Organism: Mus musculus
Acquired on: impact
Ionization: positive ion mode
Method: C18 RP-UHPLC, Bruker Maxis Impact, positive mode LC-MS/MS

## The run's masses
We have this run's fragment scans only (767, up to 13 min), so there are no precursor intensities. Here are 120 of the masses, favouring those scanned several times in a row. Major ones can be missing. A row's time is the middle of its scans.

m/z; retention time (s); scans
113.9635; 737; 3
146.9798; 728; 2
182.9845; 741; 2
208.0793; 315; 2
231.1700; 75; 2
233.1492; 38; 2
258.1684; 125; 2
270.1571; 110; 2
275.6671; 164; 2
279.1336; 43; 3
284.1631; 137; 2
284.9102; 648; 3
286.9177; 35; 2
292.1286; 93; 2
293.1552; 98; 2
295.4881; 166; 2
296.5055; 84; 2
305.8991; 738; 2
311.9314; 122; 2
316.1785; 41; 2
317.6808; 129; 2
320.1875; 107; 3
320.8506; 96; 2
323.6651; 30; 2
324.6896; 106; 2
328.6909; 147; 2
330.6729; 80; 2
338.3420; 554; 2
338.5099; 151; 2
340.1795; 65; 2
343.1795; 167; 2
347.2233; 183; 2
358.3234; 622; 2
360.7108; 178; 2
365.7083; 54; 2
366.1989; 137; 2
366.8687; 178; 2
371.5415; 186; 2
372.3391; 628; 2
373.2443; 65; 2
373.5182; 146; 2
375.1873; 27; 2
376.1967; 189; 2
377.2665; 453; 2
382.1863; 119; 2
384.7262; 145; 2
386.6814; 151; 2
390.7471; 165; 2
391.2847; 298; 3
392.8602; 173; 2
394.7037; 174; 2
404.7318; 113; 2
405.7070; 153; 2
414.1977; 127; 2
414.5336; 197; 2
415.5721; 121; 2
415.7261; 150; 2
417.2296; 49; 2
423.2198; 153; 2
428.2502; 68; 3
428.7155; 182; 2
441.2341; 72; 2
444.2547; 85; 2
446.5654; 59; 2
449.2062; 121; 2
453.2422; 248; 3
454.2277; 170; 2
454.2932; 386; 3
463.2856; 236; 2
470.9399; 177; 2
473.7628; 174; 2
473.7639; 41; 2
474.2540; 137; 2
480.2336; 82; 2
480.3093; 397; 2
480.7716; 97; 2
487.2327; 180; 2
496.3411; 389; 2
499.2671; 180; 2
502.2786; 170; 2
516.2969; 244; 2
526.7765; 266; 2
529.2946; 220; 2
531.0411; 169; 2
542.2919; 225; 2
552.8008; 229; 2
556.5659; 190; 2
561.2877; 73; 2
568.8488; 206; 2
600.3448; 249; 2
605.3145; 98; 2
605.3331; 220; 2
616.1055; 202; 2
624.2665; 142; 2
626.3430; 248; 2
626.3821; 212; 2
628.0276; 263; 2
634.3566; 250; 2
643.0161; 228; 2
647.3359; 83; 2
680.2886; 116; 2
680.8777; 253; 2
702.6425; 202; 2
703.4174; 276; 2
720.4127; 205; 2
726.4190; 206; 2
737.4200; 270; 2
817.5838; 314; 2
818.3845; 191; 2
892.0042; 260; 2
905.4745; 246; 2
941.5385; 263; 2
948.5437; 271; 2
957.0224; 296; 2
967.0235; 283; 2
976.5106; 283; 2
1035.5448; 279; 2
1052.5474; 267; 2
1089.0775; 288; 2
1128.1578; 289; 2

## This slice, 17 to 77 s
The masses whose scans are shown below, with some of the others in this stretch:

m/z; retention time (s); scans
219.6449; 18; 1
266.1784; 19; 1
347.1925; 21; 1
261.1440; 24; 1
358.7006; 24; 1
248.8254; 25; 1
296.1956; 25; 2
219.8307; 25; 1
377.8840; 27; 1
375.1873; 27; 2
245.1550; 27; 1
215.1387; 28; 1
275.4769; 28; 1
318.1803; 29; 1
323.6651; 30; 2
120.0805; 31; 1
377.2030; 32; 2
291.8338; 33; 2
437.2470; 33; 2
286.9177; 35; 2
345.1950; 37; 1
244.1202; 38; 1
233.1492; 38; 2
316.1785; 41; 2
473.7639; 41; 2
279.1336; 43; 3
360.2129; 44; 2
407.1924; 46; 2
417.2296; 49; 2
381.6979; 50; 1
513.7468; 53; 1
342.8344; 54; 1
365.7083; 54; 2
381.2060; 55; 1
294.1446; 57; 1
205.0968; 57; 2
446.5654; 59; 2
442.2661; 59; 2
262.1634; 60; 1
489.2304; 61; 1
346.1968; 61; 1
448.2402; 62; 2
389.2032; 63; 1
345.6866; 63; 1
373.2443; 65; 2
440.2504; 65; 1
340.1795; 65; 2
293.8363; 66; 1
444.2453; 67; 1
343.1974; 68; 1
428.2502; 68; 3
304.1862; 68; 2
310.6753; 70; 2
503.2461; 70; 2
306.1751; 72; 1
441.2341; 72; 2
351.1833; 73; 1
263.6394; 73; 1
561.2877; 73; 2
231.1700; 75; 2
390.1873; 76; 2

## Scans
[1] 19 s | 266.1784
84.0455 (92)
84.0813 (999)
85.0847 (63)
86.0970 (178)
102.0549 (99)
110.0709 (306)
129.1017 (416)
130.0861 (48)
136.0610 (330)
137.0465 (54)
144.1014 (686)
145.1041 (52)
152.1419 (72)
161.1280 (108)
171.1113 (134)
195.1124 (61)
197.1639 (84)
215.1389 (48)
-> By mass alone: 86.0970 C5H12N+. Possible markers: 86.0970 (leucine or isoleucine immonium).

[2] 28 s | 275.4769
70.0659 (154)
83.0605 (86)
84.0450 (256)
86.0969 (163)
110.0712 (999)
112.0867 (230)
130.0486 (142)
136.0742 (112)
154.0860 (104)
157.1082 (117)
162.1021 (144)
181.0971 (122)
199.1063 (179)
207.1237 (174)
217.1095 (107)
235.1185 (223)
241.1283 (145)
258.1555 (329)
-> No annotation.

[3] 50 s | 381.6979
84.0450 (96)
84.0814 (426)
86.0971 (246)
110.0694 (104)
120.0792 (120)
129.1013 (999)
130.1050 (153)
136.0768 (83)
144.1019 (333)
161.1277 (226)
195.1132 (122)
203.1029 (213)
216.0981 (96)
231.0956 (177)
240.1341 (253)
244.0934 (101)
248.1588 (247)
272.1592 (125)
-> By mass alone: 144.1019 C7H14NO2+, 86.0971 C5H12N+, 84.0814 C5H10N+, 84.0450 C4H6NO+. Possible markers: 86.0971 (leucine or isoleucine immonium), 84.0814 (lysine or pipecolate immonium).

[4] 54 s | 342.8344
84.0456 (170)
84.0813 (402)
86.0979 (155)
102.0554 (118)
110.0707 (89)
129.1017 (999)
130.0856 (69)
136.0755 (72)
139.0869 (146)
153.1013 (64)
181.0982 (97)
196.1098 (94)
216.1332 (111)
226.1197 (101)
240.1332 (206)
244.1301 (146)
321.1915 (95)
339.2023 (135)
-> By mass alone: 139.0869 C7H11N2O+, 136.0755 C8H10NO+, 110.0707 C5H8N3+, 102.0554 C4H8NO2+, 84.0813 C5H10N+. Possible markers: 84.0813 (lysine or pipecolate immonium).

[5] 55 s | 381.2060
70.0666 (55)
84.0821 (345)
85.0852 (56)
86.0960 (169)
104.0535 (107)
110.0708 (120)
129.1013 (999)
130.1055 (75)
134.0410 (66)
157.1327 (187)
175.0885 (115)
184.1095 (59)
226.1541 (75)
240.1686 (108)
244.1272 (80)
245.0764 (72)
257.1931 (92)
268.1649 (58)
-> By mass alone: 110.0708 C5H8N3+, 86.0960 C5H12N+. Possible markers: 86.0960 (leucine or isoleucine immonium).

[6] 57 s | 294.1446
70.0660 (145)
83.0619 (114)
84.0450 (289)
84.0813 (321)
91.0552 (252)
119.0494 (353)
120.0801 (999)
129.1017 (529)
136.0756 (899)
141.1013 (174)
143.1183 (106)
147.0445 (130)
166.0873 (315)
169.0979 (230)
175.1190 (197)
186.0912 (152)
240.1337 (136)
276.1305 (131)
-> Assigned ions: 136.0756 C8H10NO+, 119.0494 C8H7O+. Tentatively Gln-Phe, NC(=O)CCC(N)C(=O)NC(Cc1ccccc1)C(=O)O or a related isomer (C14H19N3O4, [M+H]+). Estimated probability 0.51.

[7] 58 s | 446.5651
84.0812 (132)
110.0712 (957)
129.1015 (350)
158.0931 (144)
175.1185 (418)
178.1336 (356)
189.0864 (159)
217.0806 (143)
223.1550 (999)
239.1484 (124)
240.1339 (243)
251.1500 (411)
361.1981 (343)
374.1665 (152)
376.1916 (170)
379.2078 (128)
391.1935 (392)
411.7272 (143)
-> By mass alone: 84.0812 C5H10N+.

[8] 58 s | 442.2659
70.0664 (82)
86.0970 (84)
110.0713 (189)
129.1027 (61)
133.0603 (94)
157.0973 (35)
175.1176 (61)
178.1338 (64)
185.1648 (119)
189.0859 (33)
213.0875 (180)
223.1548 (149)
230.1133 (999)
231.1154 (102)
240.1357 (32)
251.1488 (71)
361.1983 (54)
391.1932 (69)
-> Ion C20H36N5O6+, likely [M+H]+ of C20H35N5O6; structure open. This scan alone may not settle the call. Estimated probability 0.91.
Ranked candidates for C20H35N5O6 [M+H]+: 7% CCC(C)C(N)C(=O)NC(C(=O)N1CCCC1C(=O)NC(CC(N)=O)C(=O)O)C(C)C (in silico); 3% CC(C)CC(N)C(=O)NC(C(=O)N1CCCC1C(=O)NC(CC(N)=O)C(=O)O)C(C)C (in silico); 90% something else

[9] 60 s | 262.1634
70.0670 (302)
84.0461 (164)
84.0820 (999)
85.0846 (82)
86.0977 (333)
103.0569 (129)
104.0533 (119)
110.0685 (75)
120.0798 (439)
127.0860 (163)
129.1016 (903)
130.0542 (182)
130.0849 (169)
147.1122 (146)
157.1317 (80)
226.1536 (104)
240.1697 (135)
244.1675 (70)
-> Not annotated.

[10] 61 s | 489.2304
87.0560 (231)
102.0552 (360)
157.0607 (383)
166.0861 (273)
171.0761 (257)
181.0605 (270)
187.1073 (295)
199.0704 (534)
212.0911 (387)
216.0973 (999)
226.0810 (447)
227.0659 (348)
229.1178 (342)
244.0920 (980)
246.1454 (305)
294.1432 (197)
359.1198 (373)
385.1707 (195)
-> Fragments: 244.0920 C9H14N3O5+, 216.0973 C8H14N3O4+, 199.0704 C8H11N2O4+. Tentatively CCC(C)C(NC(=O)C(CC(N)=O)NC(=O)C(CCC(=O)O)NC(=O)C(N)CC(N)=O)C(=O)O or a related isomer (C19H32N6O9, [M+H]+). Estimated probability 0.52.
Ranked candidates for C19H32N6O9 [M+H]+: 25% CCC(C)C(NC(=O)C(CC(N)=O)NC(=O)C(CCC(=O)O)NC(=O)C(N)CC(N)=O)C(=O)O; 8% CC(C)CC(NC(=O)C(CC(N)=O)NC(=O)C(CCC(=O)O)NC(=O)C(N)CC(N)=O)C(=O)O (in silico); 67% something else

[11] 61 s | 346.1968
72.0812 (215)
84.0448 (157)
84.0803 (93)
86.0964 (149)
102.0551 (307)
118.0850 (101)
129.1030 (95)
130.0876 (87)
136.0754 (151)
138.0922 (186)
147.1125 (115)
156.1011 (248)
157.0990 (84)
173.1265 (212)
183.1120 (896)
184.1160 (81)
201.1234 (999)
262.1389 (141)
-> Peaks explained: 201.1234 C9H17N2O3+, 183.1120 C9H15N2O2+, 156.1011 C8H14NO2+, 102.0551 C4H8NO2+, 84.0448 C4H6NO+, 72.0812 C4H10N+. Ion C15H28N3O6+, likely [M+H]+ of C15H27N3O6; structure open. Estimated probability 0.84.
Ranked candidates for C15H27N3O6 [M+H]+: 47% Glu-Val-Val, CC(C)C(NC(=O)C(NC(=O)C(N)CCC(=O)O)C(C)C)C(=O)O; 53% something else

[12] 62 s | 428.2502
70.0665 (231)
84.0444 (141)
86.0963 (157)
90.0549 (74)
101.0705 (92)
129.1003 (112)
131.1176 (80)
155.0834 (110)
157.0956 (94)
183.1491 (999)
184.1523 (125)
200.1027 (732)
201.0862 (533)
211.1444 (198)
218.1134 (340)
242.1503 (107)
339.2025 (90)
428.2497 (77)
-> Peaks explained: 218.1134 C8H16N3O4+, 201.0862 C8H13N2O4+, 200.1027 C8H14N3O3+, 183.1491 C10H19N2O+. Tentatively CC(C)CC(NC(=O)C1CCCN1)C(=O)NC(CCC(N)=O)C(=O)NC(C)C(=O)O or a related isomer (C19H33N5O6, [M+H]+). Estimated probability 0.53.
Ranked candidates for C19H33N5O6 [M+H]+: 32% CC(C)CC(NC(=O)C1CCCN1)C(=O)NC(CCC(N)=O)C(=O)NC(C)C(=O)O; 25% CCC(C)C(NC(=O)C1CCCN1)C(=O)NC(CCC(N)=O)C(=O)NC(C)C(=O)O; 43% something else

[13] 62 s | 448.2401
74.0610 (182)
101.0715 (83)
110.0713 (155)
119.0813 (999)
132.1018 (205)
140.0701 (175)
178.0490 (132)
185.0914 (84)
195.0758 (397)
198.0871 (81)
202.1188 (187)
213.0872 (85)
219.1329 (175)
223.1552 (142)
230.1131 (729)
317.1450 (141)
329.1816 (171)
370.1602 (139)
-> Peaks explained: 230.1131 C9H16N3O4+, 195.0758 C9H11N2O3+, 119.0813 C4H11N2O2+. Ion C18H34N5O8+, likely [M+H]+ of C18H33N5O8; structure open. Estimated probability 0.98.
Ranked candidates for C18H33N5O8 [M+H]+: 15% CC(C)CC(NC(=O)C(CO)NC(=O)C(CCC(N)=O)NC(=O)C(N)C(C)O)C(=O)O (in silico); 5% CCC(C)C(NC(=O)C(CO)NC(=O)C(CCC(N)=O)NC(=O)C(N)C(C)O)C(=O)O (in silico); 80% something else

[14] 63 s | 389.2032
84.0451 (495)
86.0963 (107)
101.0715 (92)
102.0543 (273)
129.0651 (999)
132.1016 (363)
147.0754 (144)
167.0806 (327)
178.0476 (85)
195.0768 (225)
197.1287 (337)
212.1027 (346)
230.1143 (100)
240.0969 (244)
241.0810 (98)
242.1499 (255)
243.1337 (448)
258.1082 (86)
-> Fragments: 243.1337 C11H19N2O4+, 132.1016 C6H14NO2+, 129.0651 C5H9N2O2+, 84.0451 C4H6NO+. Tentatively Glu-Gln-Leu, CC(C)CC(NC(=O)C(CCC(N)=O)NC(=O)C(N)CCC(=O)O)C(=O)O or a related isomer (C16H28N4O7, [M+H]+). Estimated probability 0.51.
Ranked candidates for C16H28N4O7 [M+H]+: 24% Glu-Gln-Leu, CC(C)CC(NC(=O)C(CCC(N)=O)NC(=O)C(N)CCC(=O)O)C(=O)O; 6% Glu-Gln-Ile, CCC(C)C(NC(=O)C(CCC(N)=O)NC(=O)C(N)CCC(=O)O)C(=O)O; 3% Gln-Glu-Leu, CC(C)CC(NC(=O)C(CCC(=O)O)NC(=O)C(N)CCC(N)=O)C(=O)O; 67% something else

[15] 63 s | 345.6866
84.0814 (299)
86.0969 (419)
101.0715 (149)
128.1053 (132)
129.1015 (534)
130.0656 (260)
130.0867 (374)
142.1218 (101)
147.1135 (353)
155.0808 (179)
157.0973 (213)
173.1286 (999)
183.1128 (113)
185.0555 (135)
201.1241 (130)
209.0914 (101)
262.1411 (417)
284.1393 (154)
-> By mass alone: 130.0867 C6H12NO2+, 130.0656 C9H8N+, 101.0715 C4H9N2O+, 86.0969 C5H12N+, 84.0814 C5H10N+. Possible markers: 130.0656 (indole methylene), 86.0969 (leucine or isoleucine immonium), 84.0814 (lysine or pipecolate immonium).

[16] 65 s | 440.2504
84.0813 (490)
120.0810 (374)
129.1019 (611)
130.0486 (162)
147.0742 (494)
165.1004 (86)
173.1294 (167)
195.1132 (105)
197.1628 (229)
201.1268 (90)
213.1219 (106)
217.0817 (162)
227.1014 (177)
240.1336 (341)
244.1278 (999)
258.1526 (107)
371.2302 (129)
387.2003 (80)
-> Ion C20H34N5O6+, likely [M+H]+ of C20H33N5O6; structure open. This scan alone may not settle the call. Estimated probability 0.83.
Ranked candidates for C20H33N5O6 [M+H]+: 18% CC(C)C(NC(=O)C1CCCN1)C(=O)N1CCCC1C(=O)NC(CCC(N)=O)C(=O)O (in silico); 82% something else

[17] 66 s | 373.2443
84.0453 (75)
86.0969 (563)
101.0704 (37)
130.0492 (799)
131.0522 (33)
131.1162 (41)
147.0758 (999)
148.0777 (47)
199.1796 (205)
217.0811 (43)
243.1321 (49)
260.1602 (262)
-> Assigned product ions: 147.0758 C5H11N2O3+, 130.0492 C5H8NO3+. Ion C17H33N4O5+, likely [M+H]+ of C17H32N4O5; structure open. Estimated probability 1.00.
Ranked candidates for C17H32N4O5 [M+H]+: 12% Leu-Leu-Gln, CC(C)CC(N)C(=O)NC(CC(C)C)C(=O)NC(CCC(N)=O)C(=O)O; 9% Ile-Ile-Gln, CCC(C)C(N)C(=O)NC(C(=O)NC(CCC(N)=O)C(=O)O)C(C)CC; 8% Leu-Ile-Gln, CCC(C)C(NC(=O)C(N)CC(C)C)C(=O)NC(CCC(N)=O)C(=O)O; 7% Ile-Leu-Gln, CCC(C)C(N)C(=O)NC(CC(C)C)C(=O)NC(CCC(N)=O)C(=O)O; 64% something else

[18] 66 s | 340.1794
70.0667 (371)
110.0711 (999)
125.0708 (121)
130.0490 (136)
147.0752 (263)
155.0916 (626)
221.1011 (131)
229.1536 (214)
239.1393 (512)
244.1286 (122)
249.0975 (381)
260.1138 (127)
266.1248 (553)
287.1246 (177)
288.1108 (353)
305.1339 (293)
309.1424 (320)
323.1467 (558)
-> Reads as metal adduct ion. Estimated probability 0.62.

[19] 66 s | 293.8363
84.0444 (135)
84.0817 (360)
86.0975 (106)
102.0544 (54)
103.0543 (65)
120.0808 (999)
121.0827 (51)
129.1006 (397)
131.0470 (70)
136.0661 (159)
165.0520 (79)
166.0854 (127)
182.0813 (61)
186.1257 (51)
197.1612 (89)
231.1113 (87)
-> By mass alone: 84.0444 C4H6NO+.

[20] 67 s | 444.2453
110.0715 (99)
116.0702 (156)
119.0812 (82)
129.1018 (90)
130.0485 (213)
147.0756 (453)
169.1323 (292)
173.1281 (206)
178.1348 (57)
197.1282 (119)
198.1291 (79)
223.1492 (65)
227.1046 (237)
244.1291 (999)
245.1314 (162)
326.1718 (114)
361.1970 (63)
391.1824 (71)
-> Ion C19H34N5O7+, likely [M+H]+ of C19H33N5O7; structure open. Estimated probability 0.94.
Ranked candidates for C19H33N5O7 [M+H]+: 13% CCC(C)C(NC(=O)C(N)CO)C(=O)N1CCCC1C(=O)NC(CCC(N)=O)C(=O)O (in silico); 6% CC(C)CC(NC(=O)C(N)CO)C(=O)N1CCCC1C(=O)NC(CCC(N)=O)C(=O)O (in silico); 81% something else

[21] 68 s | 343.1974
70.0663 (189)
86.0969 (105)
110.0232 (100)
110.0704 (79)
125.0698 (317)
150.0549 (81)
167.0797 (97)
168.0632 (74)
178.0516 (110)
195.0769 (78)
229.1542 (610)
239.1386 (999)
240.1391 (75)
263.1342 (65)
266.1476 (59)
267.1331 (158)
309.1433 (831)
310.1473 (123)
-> Ion C15H27N4O5+, likely [M+H]+ of C15H26N4O5; structure open. Estimated probability 0.77.

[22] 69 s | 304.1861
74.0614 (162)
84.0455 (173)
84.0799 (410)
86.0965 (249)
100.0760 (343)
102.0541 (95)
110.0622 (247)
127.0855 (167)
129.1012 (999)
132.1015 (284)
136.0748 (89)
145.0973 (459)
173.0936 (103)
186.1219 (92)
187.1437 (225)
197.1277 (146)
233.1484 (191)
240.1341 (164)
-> Assigned ions: 145.0973 C6H13N2O2+, 132.1015 C6H14NO2+, 100.0760 C5H10NO+, 84.0799 C5H10N+. Ion C13H26N3O5+, likely [M+H]+ of C13H25N3O5; structure open. Estimated probability 0.99.
Ranked candidates for C13H25N3O5 [M+H]+: 17% Ala-Thr-Leu, CC(C)CC(NC(=O)C(NC(=O)C(C)N)C(C)O)C(=O)O; 6% Ala-Thr-Ile, CCC(C)C(NC(=O)C(NC(=O)C(C)N)C(C)O)C(=O)O; 77% something else

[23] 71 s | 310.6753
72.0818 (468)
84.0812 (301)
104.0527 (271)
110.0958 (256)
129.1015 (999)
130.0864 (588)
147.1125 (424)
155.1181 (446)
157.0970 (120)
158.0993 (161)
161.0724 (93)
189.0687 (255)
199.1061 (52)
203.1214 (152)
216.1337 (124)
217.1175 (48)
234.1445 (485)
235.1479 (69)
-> By mass alone: 110.0958 C7H12N+, 84.0812 C5H10N+. Possible markers: 84.0812 (lysine or pipecolate immonium).

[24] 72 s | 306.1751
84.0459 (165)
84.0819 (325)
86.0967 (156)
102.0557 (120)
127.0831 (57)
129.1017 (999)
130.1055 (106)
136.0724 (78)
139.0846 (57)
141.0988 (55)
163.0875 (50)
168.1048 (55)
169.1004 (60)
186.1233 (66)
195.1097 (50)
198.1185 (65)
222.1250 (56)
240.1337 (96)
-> By mass alone: 86.0967 C5H12N+. Possible markers: 86.0967 (leucine or isoleucine immonium).

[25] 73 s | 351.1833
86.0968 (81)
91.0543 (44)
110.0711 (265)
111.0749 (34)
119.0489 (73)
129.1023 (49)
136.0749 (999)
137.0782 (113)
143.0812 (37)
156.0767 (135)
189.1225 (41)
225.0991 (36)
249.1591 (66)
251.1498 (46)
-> By mass alone: 110.0711 C5H8N3+, 86.0968 C5H12N+. Possible markers: 110.0711 (histidine immonium).

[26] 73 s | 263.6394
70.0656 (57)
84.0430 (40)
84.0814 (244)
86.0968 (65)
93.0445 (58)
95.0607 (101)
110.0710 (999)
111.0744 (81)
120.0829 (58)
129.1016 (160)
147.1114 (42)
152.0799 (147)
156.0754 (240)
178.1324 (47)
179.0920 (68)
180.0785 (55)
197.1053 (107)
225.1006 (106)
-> Unassigned.

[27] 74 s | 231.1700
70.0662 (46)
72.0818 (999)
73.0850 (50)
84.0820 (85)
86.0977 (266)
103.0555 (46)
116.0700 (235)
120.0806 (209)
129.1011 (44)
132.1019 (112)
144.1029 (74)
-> The ion is C11H23N2O3+. This scan alone may not settle the call.

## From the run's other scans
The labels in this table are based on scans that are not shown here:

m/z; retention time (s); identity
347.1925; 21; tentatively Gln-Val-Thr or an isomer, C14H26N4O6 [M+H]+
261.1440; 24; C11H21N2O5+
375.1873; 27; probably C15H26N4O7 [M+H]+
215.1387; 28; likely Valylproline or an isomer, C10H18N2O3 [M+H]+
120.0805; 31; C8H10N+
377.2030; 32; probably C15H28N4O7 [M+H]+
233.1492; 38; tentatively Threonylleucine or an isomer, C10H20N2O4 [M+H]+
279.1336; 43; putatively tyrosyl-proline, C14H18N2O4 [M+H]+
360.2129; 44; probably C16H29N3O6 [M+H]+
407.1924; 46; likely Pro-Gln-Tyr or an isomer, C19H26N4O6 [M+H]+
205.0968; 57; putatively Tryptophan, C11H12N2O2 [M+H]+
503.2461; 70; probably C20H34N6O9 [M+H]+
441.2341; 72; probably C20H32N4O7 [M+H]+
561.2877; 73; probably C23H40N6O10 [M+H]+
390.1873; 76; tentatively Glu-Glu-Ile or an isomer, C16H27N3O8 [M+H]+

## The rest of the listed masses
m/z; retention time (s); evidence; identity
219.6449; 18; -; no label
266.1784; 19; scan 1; no label
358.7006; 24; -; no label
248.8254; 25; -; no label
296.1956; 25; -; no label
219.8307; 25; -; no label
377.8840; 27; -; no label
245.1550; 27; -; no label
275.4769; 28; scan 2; no label
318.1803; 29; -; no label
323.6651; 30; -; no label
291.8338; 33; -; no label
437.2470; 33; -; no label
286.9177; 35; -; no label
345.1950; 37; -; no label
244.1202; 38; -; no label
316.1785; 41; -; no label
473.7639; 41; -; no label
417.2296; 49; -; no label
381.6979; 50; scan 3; no label
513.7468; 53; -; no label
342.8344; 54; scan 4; no label
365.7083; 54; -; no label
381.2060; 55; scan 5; no label
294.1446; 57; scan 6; tentatively Gln-Phe or an isomer, C14H19N3O4 [M+H]+
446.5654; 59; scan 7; no label
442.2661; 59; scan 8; probably C20H35N5O6 [M+H]+
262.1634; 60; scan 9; no label
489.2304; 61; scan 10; tentatively CCC(C)C(NC(=O)C(CC(N)=O)NC(=O)C(CCC(=O)O)NC(=O)C(N)CC(N)=O)C(=O)O or an isomer, C19H32N6O9 [M+H]+
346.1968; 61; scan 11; probably C15H27N3O6 [M+H]+
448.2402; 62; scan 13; probably C18H33N5O8 [M+H]+
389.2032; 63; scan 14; tentatively Glu-Gln-Leu or an isomer, C16H28N4O7 [M+H]+
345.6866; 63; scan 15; no label
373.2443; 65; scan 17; probably C17H32N4O5 [M+H]+
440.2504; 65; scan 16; probably C20H33N5O6 [M+H]+
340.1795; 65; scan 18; probably a metal adduct ion
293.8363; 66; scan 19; no label
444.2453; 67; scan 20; probably C19H33N5O7 [M+H]+
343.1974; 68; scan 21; probably C15H26N4O5 [M+H]+
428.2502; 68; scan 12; tentatively CC(C)CC(NC(=O)C1CCCN1)C(=O)NC(CCC(N)=O)C(=O)NC(C)C(=O)O or an isomer, C19H33N5O6 [M+H]+
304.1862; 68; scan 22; probably C13H25N3O5 [M+H]+
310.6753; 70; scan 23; no label
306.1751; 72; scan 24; no label
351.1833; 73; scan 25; no label
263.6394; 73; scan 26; no label
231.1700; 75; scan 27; probably C11H23N2O3+